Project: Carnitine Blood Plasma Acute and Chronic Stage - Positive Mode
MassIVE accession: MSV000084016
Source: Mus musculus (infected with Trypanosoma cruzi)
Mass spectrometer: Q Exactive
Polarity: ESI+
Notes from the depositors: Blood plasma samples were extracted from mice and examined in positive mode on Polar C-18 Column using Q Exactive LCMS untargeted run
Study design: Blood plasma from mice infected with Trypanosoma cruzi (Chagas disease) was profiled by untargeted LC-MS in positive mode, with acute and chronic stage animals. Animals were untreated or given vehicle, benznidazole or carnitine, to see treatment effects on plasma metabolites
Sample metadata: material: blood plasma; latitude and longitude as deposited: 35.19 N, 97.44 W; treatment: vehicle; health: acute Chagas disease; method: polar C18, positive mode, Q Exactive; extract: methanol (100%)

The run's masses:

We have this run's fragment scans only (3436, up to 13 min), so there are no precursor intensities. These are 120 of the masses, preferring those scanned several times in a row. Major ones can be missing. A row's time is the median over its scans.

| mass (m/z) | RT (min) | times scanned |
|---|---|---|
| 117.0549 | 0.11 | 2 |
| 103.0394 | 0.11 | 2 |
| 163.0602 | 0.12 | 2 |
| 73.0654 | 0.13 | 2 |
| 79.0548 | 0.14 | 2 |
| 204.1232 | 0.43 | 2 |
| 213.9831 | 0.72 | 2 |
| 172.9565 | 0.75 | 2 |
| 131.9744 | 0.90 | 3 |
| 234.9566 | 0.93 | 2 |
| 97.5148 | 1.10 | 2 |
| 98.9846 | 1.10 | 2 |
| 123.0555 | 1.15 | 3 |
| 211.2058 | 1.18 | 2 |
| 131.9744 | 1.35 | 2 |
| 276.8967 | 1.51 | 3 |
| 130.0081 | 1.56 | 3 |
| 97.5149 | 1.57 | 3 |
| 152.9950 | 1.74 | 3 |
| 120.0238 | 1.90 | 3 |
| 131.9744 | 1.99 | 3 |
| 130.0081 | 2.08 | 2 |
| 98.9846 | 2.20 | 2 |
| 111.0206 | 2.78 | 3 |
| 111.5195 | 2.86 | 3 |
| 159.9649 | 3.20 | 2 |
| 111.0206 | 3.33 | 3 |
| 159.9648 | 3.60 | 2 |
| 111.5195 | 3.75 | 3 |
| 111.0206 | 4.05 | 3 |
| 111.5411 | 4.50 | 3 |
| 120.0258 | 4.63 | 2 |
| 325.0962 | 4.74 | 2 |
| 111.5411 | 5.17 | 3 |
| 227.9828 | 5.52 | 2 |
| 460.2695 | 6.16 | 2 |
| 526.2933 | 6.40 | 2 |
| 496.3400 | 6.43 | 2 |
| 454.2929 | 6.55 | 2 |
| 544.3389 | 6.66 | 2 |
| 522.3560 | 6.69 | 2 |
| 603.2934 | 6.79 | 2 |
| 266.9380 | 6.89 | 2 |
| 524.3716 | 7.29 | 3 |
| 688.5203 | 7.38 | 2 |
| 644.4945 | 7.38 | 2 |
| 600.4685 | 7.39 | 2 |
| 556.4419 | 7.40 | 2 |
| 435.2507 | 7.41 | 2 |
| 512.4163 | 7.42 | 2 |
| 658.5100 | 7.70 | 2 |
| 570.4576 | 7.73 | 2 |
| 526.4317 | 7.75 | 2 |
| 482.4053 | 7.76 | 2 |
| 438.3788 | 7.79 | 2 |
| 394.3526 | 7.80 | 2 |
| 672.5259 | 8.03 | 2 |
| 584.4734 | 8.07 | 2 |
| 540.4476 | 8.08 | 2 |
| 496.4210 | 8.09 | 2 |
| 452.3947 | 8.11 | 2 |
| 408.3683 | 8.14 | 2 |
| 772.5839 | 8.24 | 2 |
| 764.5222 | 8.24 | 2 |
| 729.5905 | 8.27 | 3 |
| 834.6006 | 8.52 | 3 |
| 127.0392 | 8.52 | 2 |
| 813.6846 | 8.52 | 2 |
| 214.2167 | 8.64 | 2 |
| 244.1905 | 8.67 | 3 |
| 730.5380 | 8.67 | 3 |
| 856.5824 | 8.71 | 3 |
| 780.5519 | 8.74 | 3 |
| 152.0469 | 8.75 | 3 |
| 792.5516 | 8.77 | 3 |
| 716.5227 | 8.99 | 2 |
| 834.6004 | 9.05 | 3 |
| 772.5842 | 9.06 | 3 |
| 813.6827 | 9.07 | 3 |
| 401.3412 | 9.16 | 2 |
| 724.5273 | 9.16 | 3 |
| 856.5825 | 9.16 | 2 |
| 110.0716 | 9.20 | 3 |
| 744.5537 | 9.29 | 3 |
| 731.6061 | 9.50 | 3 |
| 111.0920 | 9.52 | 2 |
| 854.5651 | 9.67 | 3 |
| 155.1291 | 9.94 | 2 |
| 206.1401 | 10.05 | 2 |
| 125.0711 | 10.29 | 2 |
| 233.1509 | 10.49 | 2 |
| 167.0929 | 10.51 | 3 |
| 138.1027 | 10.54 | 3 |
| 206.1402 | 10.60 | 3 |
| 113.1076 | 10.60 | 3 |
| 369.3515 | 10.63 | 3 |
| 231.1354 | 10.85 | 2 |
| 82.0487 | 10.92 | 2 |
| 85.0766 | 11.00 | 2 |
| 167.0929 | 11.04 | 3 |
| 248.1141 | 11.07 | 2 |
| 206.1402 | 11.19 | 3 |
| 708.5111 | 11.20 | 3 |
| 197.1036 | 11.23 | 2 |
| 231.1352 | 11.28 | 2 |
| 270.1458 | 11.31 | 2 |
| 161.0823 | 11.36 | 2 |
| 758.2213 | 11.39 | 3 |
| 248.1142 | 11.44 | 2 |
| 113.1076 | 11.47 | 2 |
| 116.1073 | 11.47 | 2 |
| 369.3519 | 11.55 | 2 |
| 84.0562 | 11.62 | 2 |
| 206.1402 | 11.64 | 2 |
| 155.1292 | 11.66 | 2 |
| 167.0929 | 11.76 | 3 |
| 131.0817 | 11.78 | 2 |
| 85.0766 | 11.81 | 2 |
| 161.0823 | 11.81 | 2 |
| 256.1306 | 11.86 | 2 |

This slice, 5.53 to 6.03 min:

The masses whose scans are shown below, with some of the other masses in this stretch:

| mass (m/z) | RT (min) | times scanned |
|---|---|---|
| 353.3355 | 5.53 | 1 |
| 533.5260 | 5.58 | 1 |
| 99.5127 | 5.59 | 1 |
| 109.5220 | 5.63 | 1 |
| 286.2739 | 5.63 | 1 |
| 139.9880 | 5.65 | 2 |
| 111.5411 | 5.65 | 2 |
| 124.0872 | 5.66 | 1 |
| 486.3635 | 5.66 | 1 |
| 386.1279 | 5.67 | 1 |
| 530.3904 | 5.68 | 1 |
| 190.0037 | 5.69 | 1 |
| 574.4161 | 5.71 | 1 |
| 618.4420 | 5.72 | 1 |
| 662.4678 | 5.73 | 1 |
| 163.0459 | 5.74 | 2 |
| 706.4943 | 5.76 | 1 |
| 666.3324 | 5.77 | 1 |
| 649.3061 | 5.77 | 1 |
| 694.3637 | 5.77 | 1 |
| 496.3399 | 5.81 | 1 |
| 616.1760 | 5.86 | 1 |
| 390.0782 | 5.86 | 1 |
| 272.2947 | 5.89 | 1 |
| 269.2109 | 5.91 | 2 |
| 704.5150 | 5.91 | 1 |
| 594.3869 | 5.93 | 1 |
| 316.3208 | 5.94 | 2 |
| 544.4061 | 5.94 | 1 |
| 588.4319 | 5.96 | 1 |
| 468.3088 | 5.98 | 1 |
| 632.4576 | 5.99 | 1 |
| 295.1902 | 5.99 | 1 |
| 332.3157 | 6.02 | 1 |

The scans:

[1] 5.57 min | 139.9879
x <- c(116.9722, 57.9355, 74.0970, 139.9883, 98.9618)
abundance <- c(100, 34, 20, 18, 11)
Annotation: Reads as inorganic or metal-containing ion. A better scan would help confirm this.

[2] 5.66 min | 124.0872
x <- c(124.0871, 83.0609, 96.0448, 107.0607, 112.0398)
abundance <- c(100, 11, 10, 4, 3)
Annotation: Ion formula C6H10N3+; adduct and structure open. A better scan would help confirm this.
Assigned peaks: 124.0871 = C6H10N3+ (precursor) | 107.0607 = C6H7N2+ | 83.0609 = C4H7N2+

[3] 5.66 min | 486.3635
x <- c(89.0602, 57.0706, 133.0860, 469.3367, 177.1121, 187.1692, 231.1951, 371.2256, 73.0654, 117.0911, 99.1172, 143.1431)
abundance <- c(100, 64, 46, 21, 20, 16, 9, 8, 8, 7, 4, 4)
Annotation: [M+NH4]+ of C23H48O9; best candidate, uncertain: CCCCCCCOCCOCCOCCOCCOCCOCCOCCOCCO. Class: Organooxygen compounds.
Candidates for C23H48O9 [M+NH4]+, with the chance of each: CCCCCCCOCCOCCOCCOCCOCCOCCOCCOCCO: 53% | CCC(C)CCCOCCOCCOCCOCCOCCOCCOCCOCCO: 3% | none of these: 44%
Assigned peaks: 469.3367 = C23H49O9+ | 231.1951 = C13H27O3+ | 187.1692 = C11H23O2+ | 177.1121 = C8H17O4+ | 133.0860 = C6H13O3+ | 117.0911 = C6H13O2+ | 99.1172 = C7H15+ | 89.0602 = C4H9O2+ | 73.0654 = C4H9O+ | 57.0706 = C4H9+

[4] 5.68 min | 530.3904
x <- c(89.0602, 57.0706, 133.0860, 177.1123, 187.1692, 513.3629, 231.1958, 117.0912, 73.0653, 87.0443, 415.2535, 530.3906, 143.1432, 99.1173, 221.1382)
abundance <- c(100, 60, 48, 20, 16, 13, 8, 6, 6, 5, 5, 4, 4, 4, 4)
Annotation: [M+NH4]+ of C25H52O10; best candidate, uncertain: CCCCCCCOCCOCCOCCOCCOCCOCCOCCOCCOCCO. Class: Organooxygen compounds.
Candidates for C25H52O10 [M+NH4]+, with the chance of each: CCCCCCCOCCOCCOCCOCCOCCOCCOCCOCCOCCO: 64% | none of these: 36%
Assigned peaks: 530.3906 = C25H56NO10+ (precursor) | 513.3629 = C25H53O10+ | 415.2535 = C18H39O10+ | 231.1958 = C13H27O3+ | 187.1692 = C11H23O2+ | 177.1123 = C8H17O4+ | 143.1432 = C9H19O+ | 133.0860 = C6H13O3+ | 117.0912 = C6H13O2+ | 89.0602 = C4H9O2+ | 87.0443 = C4H7O2+ | 73.0653 = C4H9O+ | 57.0706 = C4H9+

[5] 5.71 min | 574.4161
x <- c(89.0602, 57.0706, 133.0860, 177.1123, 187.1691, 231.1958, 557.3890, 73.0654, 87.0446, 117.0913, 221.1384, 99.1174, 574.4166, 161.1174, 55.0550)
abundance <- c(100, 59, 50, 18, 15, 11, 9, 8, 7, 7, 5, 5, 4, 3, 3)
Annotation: [M+NH4]+ of C27H56O11; best candidate, uncertain: CCCCCCCOCCOCCOCCOCCOCCOCCOCCOCCOCCOCCO. Class: Organooxygen compounds.
Candidates for C27H56O11 [M+NH4]+, with the chance of each: CCCCCCCOCCOCCOCCOCCOCCOCCOCCOCCOCCOCCO: 64% | none of these: 36%
Assigned peaks: 574.4166 = C27H60NO11+ (precursor) | 557.3890 = C27H57O11+ | 231.1958 = C13H27O3+ | 221.1384 = C10H21O5+ | 187.1691 = C11H23O2+ | 177.1123 = C8H17O4+ | 133.0860 = C6H13O3+ | 117.0913 = C6H13O2+ | 99.1174 = C7H15+ | 89.0602 = C4H9O2+ | 87.0446 = C4H7O2+ | 73.0654 = C4H9O+ | 57.0706 = C4H9+

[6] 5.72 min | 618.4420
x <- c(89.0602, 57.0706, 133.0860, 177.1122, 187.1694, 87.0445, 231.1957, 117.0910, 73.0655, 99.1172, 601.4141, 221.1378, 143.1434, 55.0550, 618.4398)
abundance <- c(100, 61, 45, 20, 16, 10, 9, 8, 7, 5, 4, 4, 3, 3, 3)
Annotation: [M+NH4]+ of C29H60O12; best candidate, uncertain: CCCCCCCOCCOCCOCCOCCOCCOCCOCCOCCOCCOCCOCCO. Class: Organooxygen compounds.
Candidates for C29H60O12 [M+NH4]+, with the chance of each: CCCCCCCOCCOCCOCCOCCOCCOCCOCCOCCOCCOCCOCCO: 64% | none of these: 36%
Assigned peaks: 618.4398 = C29H64NO12+ (precursor) | 231.1957 = C13H27O3+ | 187.1694 = C11H23O2+ | 177.1122 = C8H17O4+ | 133.0860 = C6H13O3+ | 117.0910 = C6H13O2+ | 99.1172 = C7H15+ | 89.0602 = C4H9O2+ | 87.0445 = C4H7O2+ | 73.0655 = C4H9O+ | 57.0706 = C4H9+

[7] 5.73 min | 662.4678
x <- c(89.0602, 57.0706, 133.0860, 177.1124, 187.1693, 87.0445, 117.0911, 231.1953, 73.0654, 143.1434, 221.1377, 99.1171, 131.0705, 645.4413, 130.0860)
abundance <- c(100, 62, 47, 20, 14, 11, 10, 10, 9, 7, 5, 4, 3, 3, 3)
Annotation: [M+NH4]+ of C31H64O13; best candidate, uncertain: CCCCCCCOCCOCCOCCOCCOCCOCCOCCOCCOCCOCCOCCOCCO. Class: Organooxygen compounds.
Candidates for C31H64O13 [M+NH4]+, with the chance of each: CCCCCCCOCCOCCOCCOCCOCCOCCOCCOCCOCCOCCOCCOCCO: 64% | none of these: 36%
Assigned peaks: 231.1953 = C13H27O3+ | 187.1693 = C11H23O2+ | 177.1124 = C8H17O4+ | 143.1434 = C9H19O+ | 133.0860 = C6H13O3+ | 117.0911 = C6H13O2+ | 89.0602 = C4H9O2+ | 87.0445 = C4H7O2+ | 73.0654 = C4H9O+ | 57.0706 = C4H9+

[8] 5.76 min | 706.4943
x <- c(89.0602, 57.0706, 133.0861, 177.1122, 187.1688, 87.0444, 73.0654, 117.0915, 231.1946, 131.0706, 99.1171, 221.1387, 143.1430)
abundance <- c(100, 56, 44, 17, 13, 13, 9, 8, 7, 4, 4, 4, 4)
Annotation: C33H72NO14+; most likely C33H68O14 as [M+NH4]+. No structure assigned. Class: Organooxygen compounds.
Candidates for C33H68O14 [M+NH4]+, with the chance of each: CCCCCCCOCCOCCOCCOCCOCCOCCOCCOCCOCCOCCOCCOCCOCCO (in silico): 19% | none of these: 81%
Assigned peaks: 177.1122 = C8H17O4+ | 133.0861 = C6H13O3+ | 131.0706 = C6H11O3+ | 117.0915 = C6H13O2+ | 99.1171 = C7H15+ | 89.0602 = C4H9O2+ | 87.0444 = C4H7O2+ | 73.0654 = C4H9O+ | 57.0706 = C4H9+

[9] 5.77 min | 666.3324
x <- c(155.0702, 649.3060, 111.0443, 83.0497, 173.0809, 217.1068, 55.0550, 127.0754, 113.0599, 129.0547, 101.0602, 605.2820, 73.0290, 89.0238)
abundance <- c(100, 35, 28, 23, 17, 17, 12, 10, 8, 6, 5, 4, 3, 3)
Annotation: C30H52NO15+; most likely C30H48O15 as [M+NH4]+. No structure assigned. Class: Carboxylic acids and derivatives.
Candidates for C30H48O15 [M+NH4]+, with the chance of each: O=C1CCCCC(=O)OCCOCCOC(=O)CCCCC(=O)OCCOCCOC(=O)CCCCC(=O)OCCOCCO1 (in silico): 21% | none of these: 79%
Assigned peaks: 649.3060 = C30H49O15+ | 605.2820 = C28H45O14+ | 217.1068 = C10H17O5+ | 173.0809 = C8H13O4+ | 155.0702 = C8H11O3+ | 129.0547 = C6H9O3+ | 127.0754 = C7H11O2+ | 113.0599 = C6H9O2+ | 111.0443 = C6H7O2+ | 101.0602 = C5H9O2+ | 83.0497 = C5H7O+ | 55.0550 = C4H7+

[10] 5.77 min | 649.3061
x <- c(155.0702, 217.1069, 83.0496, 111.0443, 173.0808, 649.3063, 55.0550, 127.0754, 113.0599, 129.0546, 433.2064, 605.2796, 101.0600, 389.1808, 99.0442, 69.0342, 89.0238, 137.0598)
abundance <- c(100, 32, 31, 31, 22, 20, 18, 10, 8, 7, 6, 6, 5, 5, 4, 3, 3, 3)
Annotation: Comes out with scan 9, and the two masses fit one molecule, C30H48O15, as [M+NH4]+ there and [M+H]+ here. So this ion is probably C30H49O15+.
Candidates for C30H48O15 [M+H]+, with the chance of each: O=C1CCCCC(=O)OCCOCCOC(=O)CCCCC(=O)OCCOCCOC(=O)CCCCC(=O)OCCOCCO1 (in silico): 22% | none of these: 78%
Assigned peaks: 649.3063 = C30H49O15+ (precursor) | 605.2796 = C28H45O14+ | 433.2064 = C20H33O10+ | 389.1808 = C18H29O9+ | 217.1069 = C10H17O5+ | 173.0808 = C8H13O4+ | 155.0702 = C8H11O3+ | 129.0546 = C6H9O3+ | 127.0754 = C7H11O2+ | 113.0599 = C6H9O2+ | 111.0443 = C6H7O2+ | 101.0600 = C5H9O2+ | 99.0442 = C5H7O2+ | 83.0496 = C5H7O+ | 55.0550 = C4H7+

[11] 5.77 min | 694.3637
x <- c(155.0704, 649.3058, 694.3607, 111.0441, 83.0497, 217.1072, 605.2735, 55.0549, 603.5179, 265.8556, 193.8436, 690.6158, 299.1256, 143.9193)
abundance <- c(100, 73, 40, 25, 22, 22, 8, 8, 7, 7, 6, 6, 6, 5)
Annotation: Tentative formulas, best first: C32H56NO15+, score 0.54. If C32H56NO15+: peaks explained: 649.3058 C30H49O15+, 217.1072 C10H17O5+, 155.0704 C8H11O3+, 111.0441 C6H7O2+, 83.0497 C5H7O+, 55.0549 C4H7+. Mass differences fit C2H7N to 649.3058.

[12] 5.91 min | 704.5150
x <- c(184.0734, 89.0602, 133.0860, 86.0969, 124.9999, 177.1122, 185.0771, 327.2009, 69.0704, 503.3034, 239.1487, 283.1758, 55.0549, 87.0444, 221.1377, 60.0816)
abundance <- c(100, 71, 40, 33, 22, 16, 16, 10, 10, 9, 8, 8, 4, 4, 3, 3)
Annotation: Small ions: 89.0602 C4H9O2+, 86.0969 C5H12N+, 69.0704 C5H9+. Commonly read as 89.0602 (polyethylene glycol unit), though other structures fit.

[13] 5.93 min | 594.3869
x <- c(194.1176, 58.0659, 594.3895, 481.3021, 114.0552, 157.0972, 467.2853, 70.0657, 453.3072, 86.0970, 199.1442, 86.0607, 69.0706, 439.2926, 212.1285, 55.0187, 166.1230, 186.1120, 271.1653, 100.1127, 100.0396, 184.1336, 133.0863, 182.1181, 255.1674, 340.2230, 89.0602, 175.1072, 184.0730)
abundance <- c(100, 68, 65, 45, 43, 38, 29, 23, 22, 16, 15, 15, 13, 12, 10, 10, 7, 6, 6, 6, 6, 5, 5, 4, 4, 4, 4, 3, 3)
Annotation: C30H52N5O7+; most likely C30H51N5O7 as [M+H]+. No structure assigned. Class: Peptidomimetics.
Assigned peaks: 594.3895 = C30H52N5O7+ (precursor) | 481.3021 = C24H41N4O6+ | 453.3072 = C23H41N4O5+ | 439.2926 = C22H39N4O5+ | 271.1653 = C13H23N2O4+ | 255.1674 = C8H23N4O5+ | 212.1285 = C11H18NO3+ | 199.1442 = C10H19N2O2+ | 194.1176 = C11H16NO2+ | 184.1336 = C10H18NO2+ | 182.1181 = C10H16NO2+ | 166.1230 = C10H16NO+ | 157.0972 = C7H13N2O2+ | 114.0552 = C5H8NO2+ | 100.1127 = C6H14N+ | 100.0396 = C4H6NO2+ | 86.0970 = C5H12N+ | 86.0607 = C4H8NO+ | 70.0657 = C4H8N+ | 69.0706 = C5H9+ | 58.0659 = C3H8N+ | 55.0187 = C3H3O+

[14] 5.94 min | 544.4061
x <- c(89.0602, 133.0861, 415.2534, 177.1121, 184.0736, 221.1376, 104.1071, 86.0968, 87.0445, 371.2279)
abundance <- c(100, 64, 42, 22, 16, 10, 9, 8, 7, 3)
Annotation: [M+NH4]+ of C26H54O10; best candidate, uncertain: CCCCCCCCOCCOCCOCCOCCOCCOCCOCCOCCOCCO. Class: Organooxygen compounds.
Candidates for C26H54O10 [M+NH4]+, with the chance of each: CCCCCCCCOCCOCCOCCOCCOCCOCCOCCOCCOCCO: 63% | CCCCC(CC)COCCOCCOCCOCCOCCOCCOCCOCCOCCO: 4% | none of these: 33%
Assigned peaks: 415.2534 = C18H39O10+ | 177.1121 = C8H17O4+ | 133.0861 = C6H13O3+ | 89.0602 = C4H9O2+ | 87.0445 = C4H7O2+

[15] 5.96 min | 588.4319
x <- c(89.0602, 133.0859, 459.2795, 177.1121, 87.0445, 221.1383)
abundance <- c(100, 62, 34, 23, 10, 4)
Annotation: C28H62NO11+; most likely C28H58O11 as [M+NH4]+. No structure assigned. Class: Organooxygen compounds.
Candidates for C28H58O11 [M+NH4]+, with the chance of each: CCCCCCCCOCCOCCOCCOCCOCCOCCOCCOCCOCCOCCO: 35% | CCCCC(CC)COCCOCCOCCOCCOCCOCCOCCOCCOCCOCCO: 7% | none of these: 58%
Assigned peaks: 459.2795 = C20H43O11+ | 177.1121 = C8H17O4+ | 133.0859 = C6H13O3+ | 89.0602 = C4H9O2+ | 87.0445 = C4H7O2+

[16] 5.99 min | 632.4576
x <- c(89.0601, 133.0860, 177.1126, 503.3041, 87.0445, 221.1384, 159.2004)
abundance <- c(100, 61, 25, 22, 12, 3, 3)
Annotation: [M+NH4]+ of C30H62O12; best candidate, uncertain: CCCCCCCCOCCOCCOCCOCCOCCOCCOCCOCCOCCOCCOCCO. Class: Organooxygen compounds.
Candidates for C30H62O12 [M+NH4]+, with the chance of each: CCCCCCCCOCCOCCOCCOCCOCCOCCOCCOCCOCCOCCOCCO: 60% | none of these: 40%
Assigned peaks: 177.1126 = C8H17O4+ | 133.0860 = C6H13O3+ | 89.0601 = C4H9O2+ | 87.0445 = C4H7O2+

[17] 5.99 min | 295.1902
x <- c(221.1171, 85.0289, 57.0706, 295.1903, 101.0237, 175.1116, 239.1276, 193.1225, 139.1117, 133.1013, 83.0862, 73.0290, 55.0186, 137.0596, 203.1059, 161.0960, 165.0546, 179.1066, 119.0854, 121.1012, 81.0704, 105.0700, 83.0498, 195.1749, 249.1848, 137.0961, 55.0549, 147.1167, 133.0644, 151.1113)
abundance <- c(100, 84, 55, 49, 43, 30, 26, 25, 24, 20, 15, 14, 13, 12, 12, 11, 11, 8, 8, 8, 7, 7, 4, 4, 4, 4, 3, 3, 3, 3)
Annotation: C17H27O4+; most likely C17H26O4 as [M+H]+. No structure assigned.
Assigned peaks: 295.1903 = C17H27O4+ (precursor) | 239.1276 = C13H19O4+ | 221.1171 = C13H17O3+ | 193.1225 = C12H17O2+ | 179.1066 = C11H15O2+ | 175.1116 = C12H15O+ | 165.0546 = C9H9O3+ | 161.0960 = C11H13O+ | 139.1117 = C9H15O+ | 137.0596 = C8H9O2+ | 133.1013 = C10H13+ | 121.1012 = C9H13+ | 119.0854 = C9H11+ | 105.0700 = C8H9+ | 101.0237 = C4H5O3+ | 85.0289 = C4H5O2+ | 83.0862 = C6H11+ | 81.0704 = C6H9+ | 73.0290 = C3H5O2+ | 57.0706 = C4H9+ | 55.0186 = C3H3O+

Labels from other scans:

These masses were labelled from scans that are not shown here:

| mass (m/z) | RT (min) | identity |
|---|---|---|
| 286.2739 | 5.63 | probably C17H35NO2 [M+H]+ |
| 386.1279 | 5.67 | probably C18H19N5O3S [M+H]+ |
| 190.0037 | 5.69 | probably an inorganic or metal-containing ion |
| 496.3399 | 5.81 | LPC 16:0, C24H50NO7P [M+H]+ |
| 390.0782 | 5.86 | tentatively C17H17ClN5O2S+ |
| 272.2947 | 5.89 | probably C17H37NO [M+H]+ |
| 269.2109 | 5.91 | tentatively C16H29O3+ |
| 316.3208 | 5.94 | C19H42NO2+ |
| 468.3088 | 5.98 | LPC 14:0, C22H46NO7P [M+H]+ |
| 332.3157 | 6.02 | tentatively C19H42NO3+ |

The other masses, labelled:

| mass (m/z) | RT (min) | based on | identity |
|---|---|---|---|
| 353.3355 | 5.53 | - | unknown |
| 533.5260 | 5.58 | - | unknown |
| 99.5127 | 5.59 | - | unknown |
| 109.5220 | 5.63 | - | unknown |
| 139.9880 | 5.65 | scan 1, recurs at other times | probably an inorganic or metal-containing ion (perhaps background, or a peak's tail) |
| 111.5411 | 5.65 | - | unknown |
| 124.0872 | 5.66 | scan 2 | probably C6H10N3+ |
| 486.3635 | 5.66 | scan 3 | tentatively CCCCCCCOCCOCCOCCOCCOCCOCCOCCOCCO, C23H48O9 [M+NH4]+, usually a lab contaminant |
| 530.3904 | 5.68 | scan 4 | tentatively CCCCCCCOCCOCCOCCOCCOCCOCCOCCOCCOCCO, C25H52O10 [M+NH4]+, usually a lab contaminant |
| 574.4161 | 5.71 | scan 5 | tentatively CCCCCCCOCCOCCOCCOCCOCCOCCOCCOCCOCCOCCO, C27H56O11 [M+NH4]+, usually a lab contaminant |
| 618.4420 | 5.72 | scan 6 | tentatively CCCCCCCOCCOCCOCCOCCOCCOCCOCCOCCOCCOCCOCCO, C29H60O12 [M+NH4]+, usually a lab contaminant |
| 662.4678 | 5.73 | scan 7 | tentatively CCCCCCCOCCOCCOCCOCCOCCOCCOCCOCCOCCOCCOCCOCCO, C31H64O13 [M+NH4]+, usually a lab contaminant |
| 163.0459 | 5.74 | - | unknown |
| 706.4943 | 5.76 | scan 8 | probably C33H68O14 [M+NH4]+, in a PEG-type series, so probably a contaminant |
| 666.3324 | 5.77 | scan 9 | probably C30H48O15 [M+NH4]+ |
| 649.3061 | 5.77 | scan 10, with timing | probably [M+H]+ of the molecule that gives 666.3324 (C30H48O15) |
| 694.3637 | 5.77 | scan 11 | unknown |
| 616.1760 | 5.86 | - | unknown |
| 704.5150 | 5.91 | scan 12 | unknown |
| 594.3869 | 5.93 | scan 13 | probably C30H51N5O7 [M+H]+ |
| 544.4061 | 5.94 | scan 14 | tentatively CCCCCCCCOCCOCCOCCOCCOCCOCCOCCOCCOCCO, C26H54O10 [M+NH4]+, usually a lab contaminant |
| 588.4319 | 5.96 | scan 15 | probably C28H58O11 [M+NH4]+, in a PEG-type series, so probably a contaminant |
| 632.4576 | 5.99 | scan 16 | tentatively CCCCCCCCOCCOCCOCCOCCOCCOCCOCCOCCOCCOCCOCCO, C30H62O12 [M+NH4]+, usually a lab contaminant |
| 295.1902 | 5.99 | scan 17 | probably C17H26O4 [M+H]+ |

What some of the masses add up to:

- At 5.77 min, 2 masses probably come from one molecule, C30H48O15: 666.3324 [M+NH4]+ and 649.3061 [M+H]+.